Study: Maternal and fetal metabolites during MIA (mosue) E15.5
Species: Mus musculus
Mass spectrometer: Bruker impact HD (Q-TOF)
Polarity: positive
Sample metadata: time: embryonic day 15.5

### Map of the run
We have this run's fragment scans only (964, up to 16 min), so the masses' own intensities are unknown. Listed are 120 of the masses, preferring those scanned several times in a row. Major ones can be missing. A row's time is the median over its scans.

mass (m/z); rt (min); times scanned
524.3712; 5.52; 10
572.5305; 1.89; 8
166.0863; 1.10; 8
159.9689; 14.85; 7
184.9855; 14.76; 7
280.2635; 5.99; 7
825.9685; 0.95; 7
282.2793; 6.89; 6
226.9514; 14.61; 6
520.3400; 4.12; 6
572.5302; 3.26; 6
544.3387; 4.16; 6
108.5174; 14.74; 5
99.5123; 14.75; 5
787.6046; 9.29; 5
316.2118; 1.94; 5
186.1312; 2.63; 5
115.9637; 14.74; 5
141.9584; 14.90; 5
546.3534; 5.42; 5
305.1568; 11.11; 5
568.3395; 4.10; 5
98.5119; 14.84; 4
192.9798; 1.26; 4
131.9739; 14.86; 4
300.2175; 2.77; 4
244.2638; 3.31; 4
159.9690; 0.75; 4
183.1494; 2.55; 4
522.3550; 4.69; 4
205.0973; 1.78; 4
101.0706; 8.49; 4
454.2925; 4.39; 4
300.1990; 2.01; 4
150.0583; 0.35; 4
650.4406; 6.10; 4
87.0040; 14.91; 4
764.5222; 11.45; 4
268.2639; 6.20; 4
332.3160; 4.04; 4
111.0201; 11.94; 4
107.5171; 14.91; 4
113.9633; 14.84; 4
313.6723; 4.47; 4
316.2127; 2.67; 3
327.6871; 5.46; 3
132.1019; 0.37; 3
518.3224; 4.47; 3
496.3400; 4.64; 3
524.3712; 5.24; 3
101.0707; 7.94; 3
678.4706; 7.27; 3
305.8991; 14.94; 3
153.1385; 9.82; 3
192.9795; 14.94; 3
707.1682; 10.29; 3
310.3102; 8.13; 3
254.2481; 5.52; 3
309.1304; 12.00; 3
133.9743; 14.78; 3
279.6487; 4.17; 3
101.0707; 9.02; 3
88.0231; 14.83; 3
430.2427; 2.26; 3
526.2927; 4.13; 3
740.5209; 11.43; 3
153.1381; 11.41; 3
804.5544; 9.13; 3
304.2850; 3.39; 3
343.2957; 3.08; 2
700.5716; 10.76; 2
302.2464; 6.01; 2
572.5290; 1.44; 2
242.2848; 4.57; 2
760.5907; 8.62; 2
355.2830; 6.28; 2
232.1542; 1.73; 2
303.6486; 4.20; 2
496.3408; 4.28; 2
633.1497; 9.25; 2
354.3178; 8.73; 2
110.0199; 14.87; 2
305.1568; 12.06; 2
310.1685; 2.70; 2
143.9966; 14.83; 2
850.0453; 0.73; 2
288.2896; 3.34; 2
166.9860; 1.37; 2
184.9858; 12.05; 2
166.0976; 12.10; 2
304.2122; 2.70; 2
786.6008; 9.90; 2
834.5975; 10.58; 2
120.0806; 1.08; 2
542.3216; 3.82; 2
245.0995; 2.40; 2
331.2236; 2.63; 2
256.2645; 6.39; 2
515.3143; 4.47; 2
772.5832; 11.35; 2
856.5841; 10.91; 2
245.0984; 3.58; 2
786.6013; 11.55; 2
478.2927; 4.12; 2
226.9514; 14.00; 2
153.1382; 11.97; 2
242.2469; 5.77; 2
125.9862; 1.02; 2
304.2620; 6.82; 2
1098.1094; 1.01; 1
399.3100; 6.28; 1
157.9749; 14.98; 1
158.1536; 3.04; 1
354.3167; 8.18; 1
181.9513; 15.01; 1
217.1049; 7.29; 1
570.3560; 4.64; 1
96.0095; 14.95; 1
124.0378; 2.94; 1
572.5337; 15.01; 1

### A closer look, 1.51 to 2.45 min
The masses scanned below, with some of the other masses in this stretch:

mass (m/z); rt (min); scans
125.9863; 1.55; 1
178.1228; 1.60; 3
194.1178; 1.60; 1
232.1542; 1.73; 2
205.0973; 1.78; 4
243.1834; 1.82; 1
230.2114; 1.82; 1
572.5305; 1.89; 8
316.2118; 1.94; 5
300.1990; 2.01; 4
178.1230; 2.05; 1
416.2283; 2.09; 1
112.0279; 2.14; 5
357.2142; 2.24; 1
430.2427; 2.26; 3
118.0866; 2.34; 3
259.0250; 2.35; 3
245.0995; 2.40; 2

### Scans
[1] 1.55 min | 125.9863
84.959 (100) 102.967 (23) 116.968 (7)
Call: Reads as inorganic or metal-containing ion. A better scan would help confirm this.

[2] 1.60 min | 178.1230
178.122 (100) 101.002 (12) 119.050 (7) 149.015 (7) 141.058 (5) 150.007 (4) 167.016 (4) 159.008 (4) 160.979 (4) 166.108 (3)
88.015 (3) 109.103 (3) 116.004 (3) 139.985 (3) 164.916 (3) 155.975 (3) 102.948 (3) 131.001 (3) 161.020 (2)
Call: Best ion formula, uncertain: C11H16NO+. A better scan would help confirm this.

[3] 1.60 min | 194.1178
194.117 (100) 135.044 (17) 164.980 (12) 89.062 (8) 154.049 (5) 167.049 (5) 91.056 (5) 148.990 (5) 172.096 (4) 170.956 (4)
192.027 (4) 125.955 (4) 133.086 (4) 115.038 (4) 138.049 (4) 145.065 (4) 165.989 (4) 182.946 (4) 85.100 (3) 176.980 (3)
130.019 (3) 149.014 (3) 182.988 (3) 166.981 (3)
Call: Best ion formula, uncertain: C11H16NO2+.

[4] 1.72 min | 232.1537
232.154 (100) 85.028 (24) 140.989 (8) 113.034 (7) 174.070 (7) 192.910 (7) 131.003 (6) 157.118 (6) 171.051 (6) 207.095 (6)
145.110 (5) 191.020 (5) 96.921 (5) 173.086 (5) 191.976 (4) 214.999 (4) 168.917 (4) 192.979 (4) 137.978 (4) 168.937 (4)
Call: Best ion formula, uncertain: C11H22NO4+.

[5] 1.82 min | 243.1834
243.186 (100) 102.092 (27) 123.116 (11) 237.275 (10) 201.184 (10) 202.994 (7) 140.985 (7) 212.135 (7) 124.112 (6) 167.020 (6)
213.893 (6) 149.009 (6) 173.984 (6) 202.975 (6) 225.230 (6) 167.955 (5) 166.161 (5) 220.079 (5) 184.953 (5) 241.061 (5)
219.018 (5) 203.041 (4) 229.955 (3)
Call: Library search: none. No confident formula.

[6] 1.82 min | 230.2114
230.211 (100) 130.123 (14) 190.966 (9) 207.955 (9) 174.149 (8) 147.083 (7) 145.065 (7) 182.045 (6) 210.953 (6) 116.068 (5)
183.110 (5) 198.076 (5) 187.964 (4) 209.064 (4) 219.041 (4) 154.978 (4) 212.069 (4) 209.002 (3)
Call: Best ion formula, uncertain: C13H28NO2+.

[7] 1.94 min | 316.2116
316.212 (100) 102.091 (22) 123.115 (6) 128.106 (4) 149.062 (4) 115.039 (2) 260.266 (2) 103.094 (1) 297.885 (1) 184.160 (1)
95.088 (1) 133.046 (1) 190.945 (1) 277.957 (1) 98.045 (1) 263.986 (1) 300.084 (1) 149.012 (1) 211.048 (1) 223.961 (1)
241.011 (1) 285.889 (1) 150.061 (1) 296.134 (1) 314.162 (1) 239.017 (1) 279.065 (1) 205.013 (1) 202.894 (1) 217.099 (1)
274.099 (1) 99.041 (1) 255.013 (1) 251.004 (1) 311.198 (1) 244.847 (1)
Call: C16H30NO5+; most likely C16H29NO5 as [M+H]+. No structure assigned. A better scan would help confirm this.
Possible structures for C16H29NO5 [M+H]+ (probability):
  COC(=O)CCC(=O)OCCN1C(C)(C)CC(O)CC1(C)C: 0.31
  C=C(CC(=O)OC)OOCCN1C(C)(C)CC(O)CC1(C)C: 0.13
  other: 0.56
Peaks:
  102.091 C5H12NO+
  115.039 C5H7O3+
  128.106 C7H14NO+
  316.212 precursor

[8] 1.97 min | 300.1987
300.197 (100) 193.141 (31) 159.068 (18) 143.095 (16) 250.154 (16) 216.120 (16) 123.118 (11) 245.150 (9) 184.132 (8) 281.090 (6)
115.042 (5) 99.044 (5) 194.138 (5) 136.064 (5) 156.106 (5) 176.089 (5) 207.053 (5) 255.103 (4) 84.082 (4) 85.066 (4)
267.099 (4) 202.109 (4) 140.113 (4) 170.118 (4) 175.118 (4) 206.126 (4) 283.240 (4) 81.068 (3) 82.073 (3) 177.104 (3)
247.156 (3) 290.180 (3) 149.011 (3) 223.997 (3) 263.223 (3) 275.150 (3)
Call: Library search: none. No confident formula.

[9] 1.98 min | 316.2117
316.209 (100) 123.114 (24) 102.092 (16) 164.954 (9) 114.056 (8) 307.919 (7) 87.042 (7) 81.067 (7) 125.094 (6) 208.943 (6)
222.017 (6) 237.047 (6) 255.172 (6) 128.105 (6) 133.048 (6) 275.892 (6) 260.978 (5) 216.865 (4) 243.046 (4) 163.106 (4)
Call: Ion formula C16H30NO5+; adduct and structure open. A better scan would help confirm this.

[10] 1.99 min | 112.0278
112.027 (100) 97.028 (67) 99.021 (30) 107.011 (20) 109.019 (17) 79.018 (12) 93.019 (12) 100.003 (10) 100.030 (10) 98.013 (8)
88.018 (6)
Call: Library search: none. No confident formula.

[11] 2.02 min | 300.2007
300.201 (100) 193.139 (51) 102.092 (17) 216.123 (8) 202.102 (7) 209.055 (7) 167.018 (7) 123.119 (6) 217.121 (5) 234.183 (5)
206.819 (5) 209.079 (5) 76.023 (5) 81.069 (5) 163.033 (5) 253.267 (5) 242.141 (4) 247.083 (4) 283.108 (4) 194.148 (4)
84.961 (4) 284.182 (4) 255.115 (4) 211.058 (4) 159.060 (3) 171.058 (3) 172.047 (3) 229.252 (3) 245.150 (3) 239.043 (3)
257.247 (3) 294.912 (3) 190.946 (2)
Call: Best ion formula, uncertain: C12H30NO7+. The call may need more than this one scan.

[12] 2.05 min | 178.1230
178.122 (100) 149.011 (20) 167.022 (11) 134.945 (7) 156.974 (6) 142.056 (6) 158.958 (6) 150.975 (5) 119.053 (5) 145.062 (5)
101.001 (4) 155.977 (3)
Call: Best ion formula, uncertain: C11H16NO+. A better scan would help confirm this.

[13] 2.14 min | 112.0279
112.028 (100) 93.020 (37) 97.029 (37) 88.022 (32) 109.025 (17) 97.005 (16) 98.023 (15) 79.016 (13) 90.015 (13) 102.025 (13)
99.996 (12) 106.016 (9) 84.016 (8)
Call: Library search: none. No confident formula.

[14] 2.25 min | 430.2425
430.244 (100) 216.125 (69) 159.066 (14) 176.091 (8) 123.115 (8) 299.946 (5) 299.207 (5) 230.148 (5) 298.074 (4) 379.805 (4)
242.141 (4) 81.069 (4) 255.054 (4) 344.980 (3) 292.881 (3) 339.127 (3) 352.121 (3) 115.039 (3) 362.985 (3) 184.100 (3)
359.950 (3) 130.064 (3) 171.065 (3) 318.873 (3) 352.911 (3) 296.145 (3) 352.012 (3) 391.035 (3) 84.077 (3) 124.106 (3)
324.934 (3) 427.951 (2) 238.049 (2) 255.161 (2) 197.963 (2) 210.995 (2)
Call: Best ion formula, uncertain: C21H36NO8+.

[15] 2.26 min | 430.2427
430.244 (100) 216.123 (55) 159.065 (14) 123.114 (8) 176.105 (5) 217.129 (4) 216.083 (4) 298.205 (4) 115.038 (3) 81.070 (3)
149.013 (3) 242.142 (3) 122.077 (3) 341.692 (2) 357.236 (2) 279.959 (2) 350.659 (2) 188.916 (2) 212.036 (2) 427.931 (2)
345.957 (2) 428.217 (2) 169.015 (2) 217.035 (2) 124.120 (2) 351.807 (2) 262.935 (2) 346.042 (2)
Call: [M+H]+ of C21H35NO8; best candidate, uncertain: COC(=O)CCC(=O)OCCN1C(C)(C)CC(OC(=O)CCC(=O)OC)CC1(C)C. Likely class: Carboxylic acids and derivatives. A better scan would help confirm this.
Possible structures for C21H35NO8 [M+H]+ (probability):
  COC(=O)CCC(=O)OCCN1C(C)(C)CC(OC(=O)CCC(=O)OC)CC1(C)C: 0.63
  other: 0.37
Peaks:
  81.070 C6H9+
  115.038 C5H7O3+
  159.065 C7H11O4+
  176.105 C11H14NO+
  216.123 C10H18NO4+
  430.244 precursor

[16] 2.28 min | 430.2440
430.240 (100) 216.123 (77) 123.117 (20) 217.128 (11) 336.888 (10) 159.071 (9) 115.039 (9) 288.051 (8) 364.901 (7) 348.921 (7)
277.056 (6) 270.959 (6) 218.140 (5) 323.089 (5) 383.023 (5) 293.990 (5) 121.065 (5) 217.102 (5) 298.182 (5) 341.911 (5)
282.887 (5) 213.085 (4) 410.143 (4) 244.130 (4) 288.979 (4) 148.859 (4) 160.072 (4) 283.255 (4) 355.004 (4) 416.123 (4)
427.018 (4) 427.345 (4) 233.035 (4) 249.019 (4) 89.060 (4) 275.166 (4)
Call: [M+H]+ of C21H35NO8; best candidate, uncertain: COC(=O)CCC(=O)OCCN1C(C)(C)CC(OC(=O)CCC(=O)OC)CC1(C)C. Likely class: Carboxylic acids and derivatives. A better scan would help confirm this.
Possible structures for C21H35NO8 [M+H]+ (probability):
  COC(=O)CCC(=O)OCCN1C(C)(C)CC(OC(=O)CCC(=O)OC)CC1(C)C: 0.62
  other: 0.38
Peaks:
  89.060 C4H9O2+
  115.039 C5H7O3+
  121.065 C8H9O+
  123.117 C9H15+
  216.123 C10H18NO4+
  430.240 precursor

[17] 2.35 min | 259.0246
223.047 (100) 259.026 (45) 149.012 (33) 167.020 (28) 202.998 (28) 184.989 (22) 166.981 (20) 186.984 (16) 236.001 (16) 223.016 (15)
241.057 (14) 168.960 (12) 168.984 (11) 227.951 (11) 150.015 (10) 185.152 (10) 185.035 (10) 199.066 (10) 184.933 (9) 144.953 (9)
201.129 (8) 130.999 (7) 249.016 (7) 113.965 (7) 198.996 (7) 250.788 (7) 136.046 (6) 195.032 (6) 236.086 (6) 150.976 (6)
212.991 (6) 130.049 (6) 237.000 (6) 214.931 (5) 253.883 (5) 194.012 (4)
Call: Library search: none. No confident formula. Mass differences fit HCl to 223.047.

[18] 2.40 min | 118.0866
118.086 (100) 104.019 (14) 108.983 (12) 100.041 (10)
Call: Best ion formula, uncertain: C5H12NO2+.

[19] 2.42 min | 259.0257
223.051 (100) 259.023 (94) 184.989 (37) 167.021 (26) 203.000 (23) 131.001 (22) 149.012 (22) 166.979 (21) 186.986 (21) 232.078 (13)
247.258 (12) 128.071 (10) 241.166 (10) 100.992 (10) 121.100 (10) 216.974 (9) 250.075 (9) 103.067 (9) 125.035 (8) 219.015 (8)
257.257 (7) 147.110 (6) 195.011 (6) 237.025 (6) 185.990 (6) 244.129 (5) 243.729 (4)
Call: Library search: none. No confident formula.

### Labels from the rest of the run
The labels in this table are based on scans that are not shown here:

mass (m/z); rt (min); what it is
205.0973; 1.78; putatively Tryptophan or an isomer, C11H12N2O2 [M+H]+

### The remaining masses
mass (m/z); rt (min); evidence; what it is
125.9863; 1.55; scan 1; probably an inorganic or metal-containing ion
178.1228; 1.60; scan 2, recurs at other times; tentatively C11H16NO+ (perhaps background, or a peak's tail)
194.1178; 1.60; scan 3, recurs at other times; tentatively C11H16NO2+ (perhaps background, or a peak's tail)
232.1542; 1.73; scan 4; tentatively C11H22NO4+
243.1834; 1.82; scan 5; unlabelled
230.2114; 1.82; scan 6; tentatively C13H28NO2+
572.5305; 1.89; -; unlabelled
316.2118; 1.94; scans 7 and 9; probably C16H29NO5 [M+H]+
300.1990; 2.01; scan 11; tentatively C12H30NO7+
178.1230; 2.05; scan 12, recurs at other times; tentatively C11H16NO+ (perhaps background, or a peak's tail)
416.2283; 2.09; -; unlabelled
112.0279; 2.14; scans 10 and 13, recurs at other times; unlabelled (perhaps background, or a peak's tail)
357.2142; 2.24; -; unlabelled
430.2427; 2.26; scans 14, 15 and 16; tentatively COC(=O)CCC(=O)OCCN1C(C)(C)CC(OC(=O)CCC(=O)OC)CC1(C)C, C21H35NO8 [M+H]+, usually a lab contaminant
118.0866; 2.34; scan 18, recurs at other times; tentatively C5H12NO2+ (perhaps background, or a peak's tail)
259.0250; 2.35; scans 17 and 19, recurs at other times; unlabelled (perhaps background, or a peak's tail)
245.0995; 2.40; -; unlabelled